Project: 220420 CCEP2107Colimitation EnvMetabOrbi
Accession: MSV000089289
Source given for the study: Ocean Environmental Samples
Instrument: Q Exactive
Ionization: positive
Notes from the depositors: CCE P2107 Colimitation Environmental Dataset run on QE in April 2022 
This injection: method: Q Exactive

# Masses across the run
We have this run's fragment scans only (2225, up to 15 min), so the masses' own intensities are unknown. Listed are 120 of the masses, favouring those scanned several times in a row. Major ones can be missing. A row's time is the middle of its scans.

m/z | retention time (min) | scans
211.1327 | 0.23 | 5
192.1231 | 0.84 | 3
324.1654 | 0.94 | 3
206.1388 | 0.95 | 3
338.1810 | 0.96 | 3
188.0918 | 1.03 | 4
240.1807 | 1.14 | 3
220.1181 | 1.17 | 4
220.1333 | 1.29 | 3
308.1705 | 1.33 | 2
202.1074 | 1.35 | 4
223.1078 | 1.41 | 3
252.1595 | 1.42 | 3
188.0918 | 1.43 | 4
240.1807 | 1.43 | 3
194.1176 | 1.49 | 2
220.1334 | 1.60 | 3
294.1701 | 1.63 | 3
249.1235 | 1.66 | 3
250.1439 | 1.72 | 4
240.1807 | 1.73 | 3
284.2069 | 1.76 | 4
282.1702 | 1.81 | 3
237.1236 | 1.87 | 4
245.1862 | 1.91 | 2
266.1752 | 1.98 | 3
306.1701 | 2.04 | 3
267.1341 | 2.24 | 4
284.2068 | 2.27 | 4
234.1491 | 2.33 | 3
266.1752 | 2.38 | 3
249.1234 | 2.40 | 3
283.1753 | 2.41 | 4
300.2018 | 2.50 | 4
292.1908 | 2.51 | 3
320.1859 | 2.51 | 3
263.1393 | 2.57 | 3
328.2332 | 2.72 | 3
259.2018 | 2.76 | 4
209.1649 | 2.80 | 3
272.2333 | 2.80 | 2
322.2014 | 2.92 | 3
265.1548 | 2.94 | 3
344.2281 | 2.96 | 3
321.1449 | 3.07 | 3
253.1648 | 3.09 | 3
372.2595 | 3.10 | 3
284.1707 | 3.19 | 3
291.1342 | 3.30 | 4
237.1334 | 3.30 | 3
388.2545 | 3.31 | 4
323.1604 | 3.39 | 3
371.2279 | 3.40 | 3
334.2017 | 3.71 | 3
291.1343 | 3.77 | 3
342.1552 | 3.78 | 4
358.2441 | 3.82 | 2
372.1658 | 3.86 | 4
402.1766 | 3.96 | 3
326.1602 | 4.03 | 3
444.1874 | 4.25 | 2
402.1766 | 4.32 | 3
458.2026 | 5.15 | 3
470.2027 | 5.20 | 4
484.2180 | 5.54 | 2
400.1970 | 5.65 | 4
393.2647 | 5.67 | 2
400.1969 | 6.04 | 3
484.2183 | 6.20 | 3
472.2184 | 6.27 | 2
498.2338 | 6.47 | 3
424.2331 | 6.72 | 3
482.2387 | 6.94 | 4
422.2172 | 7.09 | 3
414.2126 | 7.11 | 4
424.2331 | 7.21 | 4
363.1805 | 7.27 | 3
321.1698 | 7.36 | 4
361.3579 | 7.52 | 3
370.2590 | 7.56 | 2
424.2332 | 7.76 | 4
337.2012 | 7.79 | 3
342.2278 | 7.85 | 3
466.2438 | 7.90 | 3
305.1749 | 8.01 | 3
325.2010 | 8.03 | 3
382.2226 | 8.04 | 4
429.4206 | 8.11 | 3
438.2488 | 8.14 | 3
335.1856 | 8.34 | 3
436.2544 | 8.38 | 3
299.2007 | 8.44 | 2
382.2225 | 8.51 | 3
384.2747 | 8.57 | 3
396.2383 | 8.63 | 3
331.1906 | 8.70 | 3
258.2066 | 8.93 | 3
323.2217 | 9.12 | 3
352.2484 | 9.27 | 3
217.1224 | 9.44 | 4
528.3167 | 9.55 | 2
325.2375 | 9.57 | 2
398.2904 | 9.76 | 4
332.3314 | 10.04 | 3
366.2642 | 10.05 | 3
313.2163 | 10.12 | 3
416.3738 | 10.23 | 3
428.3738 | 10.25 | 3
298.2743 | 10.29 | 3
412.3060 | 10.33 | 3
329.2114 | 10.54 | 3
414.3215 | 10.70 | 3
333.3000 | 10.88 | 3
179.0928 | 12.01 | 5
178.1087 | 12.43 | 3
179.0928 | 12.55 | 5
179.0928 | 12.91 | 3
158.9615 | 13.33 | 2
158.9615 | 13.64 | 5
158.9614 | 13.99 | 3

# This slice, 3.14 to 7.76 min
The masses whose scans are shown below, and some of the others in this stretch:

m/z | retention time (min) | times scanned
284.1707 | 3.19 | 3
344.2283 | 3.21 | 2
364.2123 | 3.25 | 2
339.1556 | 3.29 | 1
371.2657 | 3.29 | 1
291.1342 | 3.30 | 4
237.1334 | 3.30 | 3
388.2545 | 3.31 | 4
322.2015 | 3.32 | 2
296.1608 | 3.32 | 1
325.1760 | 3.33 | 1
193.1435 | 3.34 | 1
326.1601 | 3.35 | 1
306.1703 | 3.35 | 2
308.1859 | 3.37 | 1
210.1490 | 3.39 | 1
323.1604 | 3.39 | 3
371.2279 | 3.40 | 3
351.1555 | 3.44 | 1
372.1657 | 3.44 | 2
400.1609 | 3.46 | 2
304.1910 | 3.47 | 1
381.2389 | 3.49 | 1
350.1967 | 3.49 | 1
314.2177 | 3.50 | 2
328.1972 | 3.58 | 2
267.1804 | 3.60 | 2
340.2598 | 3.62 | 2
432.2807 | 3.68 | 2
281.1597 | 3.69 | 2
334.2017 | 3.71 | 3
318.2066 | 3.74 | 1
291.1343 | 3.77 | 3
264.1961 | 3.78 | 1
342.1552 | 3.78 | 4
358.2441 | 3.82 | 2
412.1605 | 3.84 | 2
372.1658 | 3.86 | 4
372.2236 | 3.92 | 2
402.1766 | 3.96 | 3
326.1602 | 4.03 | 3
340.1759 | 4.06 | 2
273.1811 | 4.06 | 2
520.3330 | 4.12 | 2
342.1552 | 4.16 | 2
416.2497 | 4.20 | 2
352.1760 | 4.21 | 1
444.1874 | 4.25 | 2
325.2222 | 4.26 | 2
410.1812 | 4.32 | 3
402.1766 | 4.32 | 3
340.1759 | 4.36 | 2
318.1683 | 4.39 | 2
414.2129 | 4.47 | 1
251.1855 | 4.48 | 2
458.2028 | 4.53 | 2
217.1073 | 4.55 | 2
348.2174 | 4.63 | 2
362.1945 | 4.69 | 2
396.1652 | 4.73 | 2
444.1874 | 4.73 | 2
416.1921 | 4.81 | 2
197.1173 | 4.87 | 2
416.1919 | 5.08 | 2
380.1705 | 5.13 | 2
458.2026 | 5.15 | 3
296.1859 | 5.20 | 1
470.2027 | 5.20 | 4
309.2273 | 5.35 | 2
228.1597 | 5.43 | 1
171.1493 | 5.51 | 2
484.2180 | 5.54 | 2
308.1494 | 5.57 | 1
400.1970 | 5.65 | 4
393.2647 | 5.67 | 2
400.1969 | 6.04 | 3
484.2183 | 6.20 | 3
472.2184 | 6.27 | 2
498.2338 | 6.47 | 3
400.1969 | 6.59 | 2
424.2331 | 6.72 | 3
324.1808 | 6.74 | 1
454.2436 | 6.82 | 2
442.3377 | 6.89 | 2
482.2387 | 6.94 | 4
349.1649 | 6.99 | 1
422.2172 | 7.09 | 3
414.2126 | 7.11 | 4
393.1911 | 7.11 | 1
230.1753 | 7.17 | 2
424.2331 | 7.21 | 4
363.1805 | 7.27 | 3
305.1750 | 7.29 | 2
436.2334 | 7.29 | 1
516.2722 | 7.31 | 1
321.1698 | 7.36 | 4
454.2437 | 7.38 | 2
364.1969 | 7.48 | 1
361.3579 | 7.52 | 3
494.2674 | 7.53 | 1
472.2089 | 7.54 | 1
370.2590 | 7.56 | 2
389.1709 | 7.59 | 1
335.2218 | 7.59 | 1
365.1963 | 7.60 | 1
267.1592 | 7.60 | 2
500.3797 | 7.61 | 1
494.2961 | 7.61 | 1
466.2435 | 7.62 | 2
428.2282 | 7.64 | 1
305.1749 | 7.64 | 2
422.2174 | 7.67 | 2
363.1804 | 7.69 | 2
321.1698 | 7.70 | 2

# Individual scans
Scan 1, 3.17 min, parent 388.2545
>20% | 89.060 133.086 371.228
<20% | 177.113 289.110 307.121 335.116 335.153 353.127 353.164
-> Likely Octaethylene glycol, OCCOCCOCCOCCOCCOCCOCCOCCO (C16H34O9, [M+NH4]+). Confidence 0.87. Likely class: Organooxygen compounds.
Ranked candidates for C16H34O9 [M+NH4]+:
Octaethylene glycol, OCCOCCOCCOCCOCCOCCOCCOCCO (0.87)
other (0.13)
Annotated peaks:
89.060: C4H9O2+ (piece *CCOCCO)
133.086: C6H13O3+ (piece *CCOCCOCCO)
177.113: C8H17O4+ (piece *CCOCCOCCOCCO)
371.228: C16H35O9+

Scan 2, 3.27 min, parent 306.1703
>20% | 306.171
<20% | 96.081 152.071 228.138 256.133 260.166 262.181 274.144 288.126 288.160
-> Likely formula C17H23NO4 ([M+H]+, ion C17H24NO4+). Confidence 0.82.
Annotated peaks:
96.081: C6H10N+
152.071: C8H10NO2+
228.138: C15H18NO+
256.133: C16H18NO2+
260.166: C16H22NO2+
262.181: C16H24NO2+
274.144: C16H20NO3+
288.160: C17H22NO3+
306.171: C17H24NO4+ precursor

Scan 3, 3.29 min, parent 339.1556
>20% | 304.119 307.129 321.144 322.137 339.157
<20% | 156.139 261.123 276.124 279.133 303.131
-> Composition C16H23N2O6+; not identified further. Confidence 0.98.
Annotated peaks:
156.139: C9H18NO+
261.123: C14H17N2O3+
276.124: C15H18NO4+
279.133: C14H19N2O4+
304.119: C16H18NO5+
307.129: C15H19N2O5+
339.157: C16H23N2O6+ precursor

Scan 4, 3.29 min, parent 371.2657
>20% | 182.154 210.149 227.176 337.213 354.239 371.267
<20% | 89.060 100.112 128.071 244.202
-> Likely N'-[6-[(6-amino-6-oxohexanoyl)amino]hexyl]hexanediamide, NC(=O)CCCCC(=O)NCCCCCCNC(=O)CCCCC(N)=O (C18H34N4O4, [M+H]+). Confidence 0.76.
Ranked candidates for C18H34N4O4 [M+H]+:
N'-[6-[(6-amino-6-oxohexanoyl)amino]hexyl]hexanediamide, NC(=O)CCCCC(=O)NCCCCCCNC(=O)CCCCC(N)=O (0.76)
other (0.24)
Annotated peaks:
100.112: C6H14N+
128.071: C6H10NO2+ (piece *C(=O)CCCCC(N)=O)
182.154: C11H20NO+
210.149: C12H20NO2+
227.176: C12H23N2O2+ (piece *CCCCCCNC(=O)CCCCC(N)=O)
244.202: C12H26N3O2+ (piece *NCCCCCCNC(=O)CCCCC(N)=O)
354.239: C18H32N3O4+
371.267: C18H35N4O4+ precursor

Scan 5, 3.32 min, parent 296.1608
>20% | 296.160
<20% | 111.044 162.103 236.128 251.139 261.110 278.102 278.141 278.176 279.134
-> Tentative composition C14H22N3O4+. Another ion of the same compound would help confirm this. Confidence 0.62.
Annotated peaks:
111.044: C6H7O2+
162.103: C9H12N3+
236.128: C13H18NO3+
251.139: C13H19N2O3+
279.134: C14H19N2O4+
296.160: C14H22N3O4+ precursor

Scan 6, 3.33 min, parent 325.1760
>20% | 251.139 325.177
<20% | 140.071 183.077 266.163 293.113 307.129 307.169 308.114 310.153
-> Tentative composition C16H25N2O5+. Confidence 0.69.
Annotated peaks:
140.071: C7H10NO2+
183.077: C8H11N2O3+
251.139: C13H19N2O3+
266.163: C14H22N2O3+•
310.153: C15H22N2O5+•
325.177: C16H25N2O5+ precursor

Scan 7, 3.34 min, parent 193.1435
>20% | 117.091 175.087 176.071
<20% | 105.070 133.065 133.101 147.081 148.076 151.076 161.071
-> Likely formula C9H20O4 ([M+H]+, ion C9H21O4+).

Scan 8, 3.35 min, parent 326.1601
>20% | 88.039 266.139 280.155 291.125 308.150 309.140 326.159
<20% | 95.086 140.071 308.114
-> Likely formula C16H23NO6 ([M+H]+, ion C16H24NO6+). Confidence 0.82.
Annotated peaks:
88.039: C3H6NO2+
95.086: C7H11+
140.071: C7H10NO2+
266.139: C14H20NO4+
280.155: C15H22NO4+
308.150: C16H22NO5+
326.159: C16H24NO6+ precursor

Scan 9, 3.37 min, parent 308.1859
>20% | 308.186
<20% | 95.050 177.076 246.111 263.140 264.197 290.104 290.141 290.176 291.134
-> Tentative composition C17H26NO4+.

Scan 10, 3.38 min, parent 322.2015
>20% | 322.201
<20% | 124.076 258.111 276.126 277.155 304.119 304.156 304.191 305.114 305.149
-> Tentative composition C18H28NO4+.

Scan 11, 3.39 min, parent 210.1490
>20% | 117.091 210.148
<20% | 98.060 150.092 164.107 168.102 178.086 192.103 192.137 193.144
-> Composition C12H20NO2+; not identified further. This scan alone may not settle the call. Confidence 0.96.
Annotated peaks:
98.060: C5H8NO+
117.091: C6H13O2+
150.092: C9H12NO+
164.107: C10H14NO+
168.102: C9H14NO2+
210.148: C12H20NO2+ precursor

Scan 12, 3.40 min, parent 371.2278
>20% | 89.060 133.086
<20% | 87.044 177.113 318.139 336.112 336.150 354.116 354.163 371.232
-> Tentatively Octaethylene glycol, OCCOCCOCCOCCOCCOCCOCCOCCO (C16H34O9, [M+H]+). Confidence 0.64.
Ranked candidates for C16H34O9 [M+H]+:
Octaethylene glycol, OCCOCCOCCOCCOCCOCCOCCOCCO (0.64)
other (0.36)
Annotated peaks:
87.044: C4H7O2+
89.060: C4H9O2+
133.086: C6H13O3+
177.113: C8H17O4+

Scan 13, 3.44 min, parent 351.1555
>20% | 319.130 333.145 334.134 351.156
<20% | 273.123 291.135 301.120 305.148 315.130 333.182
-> Tentative composition C17H23N2O6+. Confidence 0.85.
Annotated peaks:
273.123: C15H17N2O3+
291.135: C15H19N2O4+
333.145: C17H21N2O5+
351.156: C17H23N2O6+ precursor

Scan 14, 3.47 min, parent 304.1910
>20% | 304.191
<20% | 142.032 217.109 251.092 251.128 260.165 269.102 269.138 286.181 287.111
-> Neutral losses: H2O to 286.181.

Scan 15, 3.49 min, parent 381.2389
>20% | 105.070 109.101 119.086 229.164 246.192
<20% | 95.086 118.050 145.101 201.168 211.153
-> Tentative composition C20H33N2O5+. Another ion of the same compound would help confirm this. Confidence 0.55.
Annotated peaks:
95.086: C7H11+
105.070: C8H9+
109.101: C8H13+
118.050: C4H8NO3+
119.086: C9H11+
145.101: C11H13+

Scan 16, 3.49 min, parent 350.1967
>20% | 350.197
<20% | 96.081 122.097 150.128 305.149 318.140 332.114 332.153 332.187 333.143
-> Tentative composition C19H28NO5+. Confidence 0.57.
Annotated peaks:
96.081: C6H10N+
122.097: C8H12N+
150.128: C10H16N+
332.187: C19H26NO4+
350.197: C19H28NO5+ precursor

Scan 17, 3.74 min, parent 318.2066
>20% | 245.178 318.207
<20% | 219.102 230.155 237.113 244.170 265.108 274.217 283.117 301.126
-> Composition C19H28NO3+; not identified further. Confidence 1.00.
Annotated peaks:
219.102: C13H15O3+
230.155: C15H20NO+
244.170: C16H22NO+
245.178: C16H23NO+•
274.217: C18H28NO+
318.207: C19H28NO3+ precursor

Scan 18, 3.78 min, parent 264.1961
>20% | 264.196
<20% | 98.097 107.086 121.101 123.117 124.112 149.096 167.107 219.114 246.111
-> Composition C16H26NO2+; not identified further. Confidence 1.00.
Annotated peaks:
98.097: C6H12N+
107.086: C8H11+
121.101: C9H13+
123.117: C9H15+
124.112: C8H14N+
149.096: C10H13O+
167.107: C10H15O2+
264.196: C16H26NO2+ precursor

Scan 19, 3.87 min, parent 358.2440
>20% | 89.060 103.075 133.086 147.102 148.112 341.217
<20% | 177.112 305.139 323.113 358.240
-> Composition C15H36NO8+; not identified further. Confidence 1.00.
Annotated peaks:
89.060: C4H9O2+
103.075: C5H11O2+
133.086: C6H13O3+
147.102: C7H15O3+
177.112: C8H17O4+
341.217: C15H33O8+
358.240: C15H36NO8+ precursor

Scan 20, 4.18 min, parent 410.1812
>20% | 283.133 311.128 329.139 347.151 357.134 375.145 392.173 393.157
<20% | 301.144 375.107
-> Likely formula C20H24O8 ([M+NH4]+, ion C20H28NO8+). Confidence 0.97.
Annotated peaks:
283.133: C18H19O3+
301.144: C18H21O4+
311.128: C19H19O4+
329.139: C19H21O5+
357.134: C20H21O6+
375.145: C20H23O7+

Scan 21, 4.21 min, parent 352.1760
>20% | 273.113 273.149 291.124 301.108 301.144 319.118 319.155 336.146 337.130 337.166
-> Tentative composition C18H26NO6+. Another ion of the same compound would help confirm this.

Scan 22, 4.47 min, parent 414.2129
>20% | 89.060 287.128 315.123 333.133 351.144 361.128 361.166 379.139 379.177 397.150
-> Likely formula C20H28O8 ([M+NH4]+, ion C20H32NO8+). Confidence 0.97.
Annotated peaks:
89.060: C4H9O2+
287.128: C17H19O4+
315.123: C18H19O5+
333.133: C18H21O6+
351.144: C18H23O7+
361.166: C20H25O6+

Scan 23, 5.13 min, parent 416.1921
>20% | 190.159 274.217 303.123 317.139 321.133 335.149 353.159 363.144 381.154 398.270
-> Composition C19H30NO9+; not identified further. Another ion of the same compound would help confirm this. Confidence 0.97.
Annotated peaks:
190.159: C13H20N+
303.123: C17H19O5+
317.139: C18H21O5+
321.133: C17H21O6+
335.149: C18H23O6+
353.159: C18H25O7+
363.144: C19H23O7+
381.154: C19H25O8+

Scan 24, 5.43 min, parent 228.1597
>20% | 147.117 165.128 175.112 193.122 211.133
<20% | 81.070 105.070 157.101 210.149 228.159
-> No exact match. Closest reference: a known compound, NC(CCCCCC(=O)O)CCCCC(=O)O ([M+H]+ 246.1700), shifted by -18.0106 (-H2O). That gives C12H22NO3+. Reads as water lost: an anhydro form, or an in-source dehydration ion of the same compound. The link is tentative.
Annotated peaks:
81.070: C6H9+
105.070: C8H9+
147.117: C11H15+
157.101: C12H13+
165.128: C11H17O+
175.112: C12H15O+
193.122: C12H17O2+
211.133: C12H19O3+
228.159: C12H22NO3+ precursor

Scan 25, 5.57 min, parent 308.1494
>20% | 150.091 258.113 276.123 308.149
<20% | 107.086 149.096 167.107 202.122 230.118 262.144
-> Likely formula C16H21NO5 ([M+H]+, ion C16H22NO5+). Confidence 0.88.
Annotated peaks:
107.086: C8H11+
149.096: C10H13O+
150.091: C9H12NO+
167.107: C10H15O2+
202.122: C13H16NO+
230.118: C14H16NO2+
258.113: C15H16NO3+
262.144: C15H20NO3+
276.123: C15H18NO4+
308.149: C16H22NO5+ precursor

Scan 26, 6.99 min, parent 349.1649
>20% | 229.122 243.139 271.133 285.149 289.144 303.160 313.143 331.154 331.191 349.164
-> Composition C19H25O6+; not identified further. Confidence 1.00.
Annotated peaks:
229.122: C15H17O2+
243.139: C16H19O2+
271.133: C17H19O3+
285.149: C18H21O3+
289.144: C17H21O4+
303.160: C18H23O4+
313.143: C19H21O4+
331.154: C19H23O5+
349.164: C19H25O6+ precursor

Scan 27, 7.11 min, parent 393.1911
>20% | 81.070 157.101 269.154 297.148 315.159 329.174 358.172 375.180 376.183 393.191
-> Composition C21H29O7+; not identified further. Confidence 0.99.
Annotated peaks:
81.070: C6H9+
157.101: C12H13+
269.154: C18H21O2+
297.148: C19H21O3+
315.159: C19H23O4+
329.174: C20H25O4+
375.180: C21H27O6+
393.191: C21H29O7+ precursor

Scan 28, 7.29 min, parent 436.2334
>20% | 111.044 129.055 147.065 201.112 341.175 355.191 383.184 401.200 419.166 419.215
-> Tentative composition C23H34NO7+. Confidence 0.52.
Annotated peaks:
111.044: C6H7O2+
129.055: C6H9O3+
147.065: C6H11O4+
201.112: C10H17O4+
341.175: C21H25O4+
355.191: C22H27O4+

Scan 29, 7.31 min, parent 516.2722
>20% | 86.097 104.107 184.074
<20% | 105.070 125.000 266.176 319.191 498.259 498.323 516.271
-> Tentatively the lipid LPC 17:5;O (C25H42NO8P, [M+H]+). Confidence 0.74.
Annotated peaks:
86.097: C5H12N+
104.107: C5H14NO+
125.000: C2H6O4P+
184.074: C5H15NO4P+
266.176: C15H24NO3+
516.271: C25H43NO8P+ precursor

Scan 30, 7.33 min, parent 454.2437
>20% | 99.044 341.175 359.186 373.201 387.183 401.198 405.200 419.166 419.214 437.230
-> Likely formula C23H32O8 ([M+NH4]+, ion C23H36NO8+). Confidence 0.95.
Annotated peaks:
99.044: C5H7O2+
341.175: C21H25O4+
359.186: C21H27O5+
373.201: C22H29O5+

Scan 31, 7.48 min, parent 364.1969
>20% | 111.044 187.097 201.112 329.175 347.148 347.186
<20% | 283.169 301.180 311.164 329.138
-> Tentative composition C16H30NO8+.

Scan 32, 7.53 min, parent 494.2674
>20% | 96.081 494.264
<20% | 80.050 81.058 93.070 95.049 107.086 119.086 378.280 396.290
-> Ranked ion formulas (unconfirmed): C26H41NO6P+, score 0.72. If right, neutral C26H40NO6P, [M+H]+. Assuming C26H41NO6P+: fragment formulas: 396.290 C26H38NO2+, 119.086 C9H11+, 96.081 C6H10N+, 95.049 C6H7O+. Neutral losses: H3PO4 to 396.290.

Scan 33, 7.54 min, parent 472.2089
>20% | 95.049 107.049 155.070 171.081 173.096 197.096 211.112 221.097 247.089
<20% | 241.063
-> Tentative composition C23H35ClNO7+. Confidence 0.65.
Annotated peaks:
95.049: C6H7O+
107.049: C7H7O+
155.070: C8H11O3+
171.081: C12H11O+
173.096: C12H13O+
197.096: C14H13O+
211.112: C15H15O+
221.097: C16H13O+
241.063: C12H14ClO3+
247.089: C15H16ClO+

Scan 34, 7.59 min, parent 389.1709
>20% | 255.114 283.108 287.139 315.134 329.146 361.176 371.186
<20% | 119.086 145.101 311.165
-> Likely formula C20H24N2O6 ([M+H]+, ion C20H25N2O6+). Confidence 0.85.
Annotated peaks:
119.086: C9H11+
145.101: C11H13+
255.114: C15H15N2O2+
283.108: C16H15N2O3+
287.139: C16H19N2O3+
315.134: C17H19N2O4+
361.176: C19H25N2O5+

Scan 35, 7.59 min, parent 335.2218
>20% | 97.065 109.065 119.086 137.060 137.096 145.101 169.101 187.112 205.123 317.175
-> Likely formula C20H30O4 ([M+H]+, ion C20H31O4+). Confidence 0.85.
Annotated peaks:
97.065: C6H9O+
109.065: C7H9O+
119.086: C9H11+
137.060: C8H9O2+
137.096: C9H13O+
145.101: C11H13+
169.101: C13H13+
187.112: C13H15O+
205.123: C13H17O2+

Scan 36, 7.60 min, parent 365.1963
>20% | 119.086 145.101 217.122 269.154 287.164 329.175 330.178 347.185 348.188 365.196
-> Likely formula C20H28O6 ([M+H]+, ion C20H29O6+). Confidence 0.83.
Ranked candidates for C20H28O6 [M+H]+:
Cinncassiol C2, CC(C)C1=CC(=O)C2(C)CC3(O)OC4(C(=O)C13C)C(O)C(C)CCC24O (0.04)
CC12CCCC34COC(C)(CC(OC1=O)C23)C41CCC2(COC(O)C2)O1 (0.04)
CC1=C(C(C)C)CC2(O)C3(C)CC(=O)OC4(C(=O)C(C)CCC34O)C12O (0.03)
other (0.89)
Annotated peaks:
119.086: C9H11+
145.101: C11H13+
217.122: C14H17O2+
269.154: C18H21O2+
287.164: C18H23O3+
329.175: C20H25O4+
347.185: C20H27O5+
365.196: C20H29O6+ precursor

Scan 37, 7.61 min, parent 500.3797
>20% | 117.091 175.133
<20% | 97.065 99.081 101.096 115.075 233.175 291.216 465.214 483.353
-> Likely PPG (8), CC(O)COC(C)COC(C)COC(C)COC(C)COC(C)COC(C)COC(C)CO (C24H50O9, [M+NH4]+). Confidence 0.74. Likely class: Organooxygen compounds.
Ranked candidates for C24H50O9 [M+NH4]+:
PPG (8), CC(O)COC(C)COC(C)COC(C)COC(C)COC(C)COC(C)COC(C)CO (0.74)
OCCCOCCCOCCCOCCCOCCCOCCCOCCCOCCCO (0.05)
CC(O)COC(C)COC(C)COC(C)COCC(C)OCC(C)OCC(C)OCC(C)O (0.04)
other (0.17)
Annotated peaks:
101.096: C6H13O+
115.075: C6H11O2+
117.091: C6H13O2+
175.133: C9H19O3+
233.175: C12H25O4+
483.353: C24H51O9+

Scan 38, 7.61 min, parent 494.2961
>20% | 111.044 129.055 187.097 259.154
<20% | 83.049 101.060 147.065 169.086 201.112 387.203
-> Likely formula C23H40O10 ([M+NH4]+, ion C23H44NO10+). Confidence 0.98.
Annotated peaks:
83.049: C5H7O+
101.060: C5H9O2+
111.044: C6H7O2+
129.055: C6H9O3+
147.065: C6H11O4+
169.086: C9H13O3+
187.097: C9H15O4+
201.112: C10H17O4+
259.154: C13H23O5+

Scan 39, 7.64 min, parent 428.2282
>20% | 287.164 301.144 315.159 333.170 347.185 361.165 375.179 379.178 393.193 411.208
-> Likely formula C21H30O8 ([M+NH4]+, ion C21H34NO8+). Confidence 0.93.
Annotated peaks:
287.164: C18H23O3+
301.144: C18H21O4+
315.159: C19H23O4+
333.170: C19H25O5+
347.185: C20H27O5+
361.165: C20H25O6+

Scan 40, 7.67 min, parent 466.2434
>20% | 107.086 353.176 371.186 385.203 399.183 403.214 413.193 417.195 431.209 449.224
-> Likely formula C24H32O8 ([M+NH4]+, ion C24H36NO8+). Confidence 0.95.
Annotated peaks:
107.086: C8H11+
353.176: C22H25O4+
371.186: C22H27O5+

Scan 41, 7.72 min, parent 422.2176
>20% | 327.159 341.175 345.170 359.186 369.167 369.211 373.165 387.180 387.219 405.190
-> Likely formula C22H28O7 ([M+NH4]+, ion C22H32NO7+). Confidence 0.88.
Annotated peaks:
327.159: C20H23O4+
341.175: C21H25O4+
345.170: C20H25O5+
359.186: C21H27O5+
373.165: C21H25O6+
387.180: C22H27O6+
405.190: C22H29O7+

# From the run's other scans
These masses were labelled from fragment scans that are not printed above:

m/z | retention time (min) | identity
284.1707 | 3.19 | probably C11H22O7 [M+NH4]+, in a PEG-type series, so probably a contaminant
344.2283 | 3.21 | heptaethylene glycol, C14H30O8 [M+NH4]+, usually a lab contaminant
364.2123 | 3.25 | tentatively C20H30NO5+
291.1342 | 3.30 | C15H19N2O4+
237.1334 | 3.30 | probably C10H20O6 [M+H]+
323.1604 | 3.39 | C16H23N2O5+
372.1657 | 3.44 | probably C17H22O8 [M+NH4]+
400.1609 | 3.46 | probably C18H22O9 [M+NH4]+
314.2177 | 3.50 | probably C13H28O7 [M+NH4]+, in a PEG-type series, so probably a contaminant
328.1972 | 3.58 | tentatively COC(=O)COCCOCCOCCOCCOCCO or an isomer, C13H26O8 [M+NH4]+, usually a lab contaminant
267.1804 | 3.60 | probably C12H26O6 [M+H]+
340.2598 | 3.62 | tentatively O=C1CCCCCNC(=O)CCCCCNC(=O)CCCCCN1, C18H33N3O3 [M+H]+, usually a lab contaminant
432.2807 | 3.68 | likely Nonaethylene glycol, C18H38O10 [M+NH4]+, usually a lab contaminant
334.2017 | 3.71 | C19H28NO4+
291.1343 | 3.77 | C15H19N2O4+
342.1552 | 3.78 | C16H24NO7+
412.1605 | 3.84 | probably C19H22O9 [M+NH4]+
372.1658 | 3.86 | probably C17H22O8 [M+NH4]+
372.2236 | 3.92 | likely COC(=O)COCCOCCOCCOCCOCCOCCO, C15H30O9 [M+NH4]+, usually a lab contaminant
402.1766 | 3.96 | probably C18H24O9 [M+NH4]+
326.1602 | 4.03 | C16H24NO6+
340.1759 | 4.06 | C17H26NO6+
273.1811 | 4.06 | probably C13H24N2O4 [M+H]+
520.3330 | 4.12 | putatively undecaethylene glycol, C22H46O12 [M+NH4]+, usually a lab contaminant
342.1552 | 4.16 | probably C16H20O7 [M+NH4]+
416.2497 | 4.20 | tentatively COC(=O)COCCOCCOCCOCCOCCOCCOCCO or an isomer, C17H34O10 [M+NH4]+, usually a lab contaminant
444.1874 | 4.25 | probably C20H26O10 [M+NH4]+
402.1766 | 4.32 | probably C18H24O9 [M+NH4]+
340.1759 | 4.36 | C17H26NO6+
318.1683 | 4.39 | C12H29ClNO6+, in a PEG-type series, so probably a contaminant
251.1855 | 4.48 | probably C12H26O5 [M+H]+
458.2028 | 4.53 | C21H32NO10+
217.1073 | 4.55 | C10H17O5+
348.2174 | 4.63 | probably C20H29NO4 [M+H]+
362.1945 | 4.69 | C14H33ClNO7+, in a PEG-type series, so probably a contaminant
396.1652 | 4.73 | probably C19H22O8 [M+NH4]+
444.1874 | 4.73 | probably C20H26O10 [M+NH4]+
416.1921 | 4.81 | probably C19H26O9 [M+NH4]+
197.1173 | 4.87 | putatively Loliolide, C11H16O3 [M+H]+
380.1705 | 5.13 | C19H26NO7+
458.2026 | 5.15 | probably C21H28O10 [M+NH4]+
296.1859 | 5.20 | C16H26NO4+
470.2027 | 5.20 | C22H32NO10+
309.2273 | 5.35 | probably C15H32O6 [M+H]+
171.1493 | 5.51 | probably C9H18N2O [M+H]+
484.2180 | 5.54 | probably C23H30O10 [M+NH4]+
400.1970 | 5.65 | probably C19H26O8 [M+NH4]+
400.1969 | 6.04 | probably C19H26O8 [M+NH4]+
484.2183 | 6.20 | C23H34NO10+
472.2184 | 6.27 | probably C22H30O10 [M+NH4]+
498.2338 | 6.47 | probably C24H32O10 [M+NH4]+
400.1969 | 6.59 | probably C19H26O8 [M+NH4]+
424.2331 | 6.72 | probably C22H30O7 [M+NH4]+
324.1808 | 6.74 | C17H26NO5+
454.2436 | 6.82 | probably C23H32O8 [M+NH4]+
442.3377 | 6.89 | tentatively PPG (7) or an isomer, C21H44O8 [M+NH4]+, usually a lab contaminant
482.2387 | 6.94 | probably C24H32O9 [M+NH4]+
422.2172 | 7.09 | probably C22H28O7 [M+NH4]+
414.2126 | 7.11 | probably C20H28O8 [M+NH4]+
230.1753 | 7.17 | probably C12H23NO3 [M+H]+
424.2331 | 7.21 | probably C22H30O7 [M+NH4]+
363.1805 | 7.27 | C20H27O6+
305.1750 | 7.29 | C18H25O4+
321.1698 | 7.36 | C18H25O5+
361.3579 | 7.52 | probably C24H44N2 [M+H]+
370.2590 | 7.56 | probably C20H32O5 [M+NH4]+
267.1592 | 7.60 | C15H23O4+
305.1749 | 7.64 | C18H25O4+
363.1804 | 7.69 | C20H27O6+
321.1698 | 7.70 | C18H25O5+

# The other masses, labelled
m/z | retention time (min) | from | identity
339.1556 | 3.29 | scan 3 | C16H23N2O6+
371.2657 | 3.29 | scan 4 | likely N'-[6-[(6-amino-6-oxohexanoyl)amino]hexyl]hexanediamide, C18H34N4O4 [M+H]+, usually a lab contaminant
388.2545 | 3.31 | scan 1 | likely Octaethylene glycol, C16H34O9 [M+NH4]+, usually a lab contaminant
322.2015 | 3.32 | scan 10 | tentatively C18H28NO4+
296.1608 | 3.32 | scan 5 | tentatively C14H22N3O4+
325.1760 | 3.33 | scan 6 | tentatively C16H25N2O5+
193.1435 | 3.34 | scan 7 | probably C9H20O4 [M+H]+
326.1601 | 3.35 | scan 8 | probably C16H23NO6 [M+H]+
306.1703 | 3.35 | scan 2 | probably C17H23NO4 [M+H]+
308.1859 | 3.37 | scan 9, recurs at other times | tentatively C17H26NO4+ (perhaps background, or a peak's tail)
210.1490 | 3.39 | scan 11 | probably C12H20NO2+
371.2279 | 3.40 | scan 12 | tentatively Octaethylene glycol, C16H34O9 [M+H]+, usually a lab contaminant
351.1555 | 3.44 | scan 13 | tentatively C17H23N2O6+
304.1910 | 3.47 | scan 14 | unknown
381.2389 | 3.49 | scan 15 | tentatively C20H33N2O5+
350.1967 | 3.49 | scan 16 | tentatively C19H28NO5+
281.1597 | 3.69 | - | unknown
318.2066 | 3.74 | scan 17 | C19H28NO3+
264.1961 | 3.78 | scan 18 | C16H26NO2+
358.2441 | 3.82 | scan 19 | C15H36NO8+, in a PEG-type series, so probably a contaminant
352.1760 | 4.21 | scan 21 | tentatively C18H26NO6+
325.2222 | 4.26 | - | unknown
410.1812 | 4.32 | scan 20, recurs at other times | probably C20H24O8 [M+NH4]+ (perhaps background, or a peak's tail)
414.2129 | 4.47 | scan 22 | probably C20H28O8 [M+NH4]+
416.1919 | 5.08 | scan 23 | probably C19H30NO9+
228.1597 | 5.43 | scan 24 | C12H22NO3+
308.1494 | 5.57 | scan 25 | probably C16H21NO5 [M+H]+
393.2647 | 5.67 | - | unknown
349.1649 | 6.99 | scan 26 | C19H25O6+
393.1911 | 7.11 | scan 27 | C21H29O7+
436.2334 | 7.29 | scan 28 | tentatively C23H34NO7+
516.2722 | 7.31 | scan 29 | tentatively LPC 17:5;O, C25H42NO8P [M+H]+
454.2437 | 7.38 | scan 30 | probably C23H32O8 [M+NH4]+
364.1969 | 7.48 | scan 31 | tentatively C16H30NO8+
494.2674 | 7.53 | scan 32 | unknown
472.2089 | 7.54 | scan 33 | tentatively C23H35ClNO7+
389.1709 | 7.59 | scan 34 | probably C20H24N2O6 [M+H]+
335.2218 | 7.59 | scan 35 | probably C20H30O4 [M+H]+
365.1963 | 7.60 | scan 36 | probably C20H28O6 [M+H]+
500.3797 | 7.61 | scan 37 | likely PPG (8), C24H50O9 [M+NH4]+, usually a lab contaminant
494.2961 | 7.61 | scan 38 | probably C23H40O10 [M+NH4]+
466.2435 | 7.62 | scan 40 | probably C24H32O8 [M+NH4]+
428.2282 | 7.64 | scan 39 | probably C21H30O8 [M+NH4]+
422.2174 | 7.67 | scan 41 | probably C22H28O7 [M+NH4]+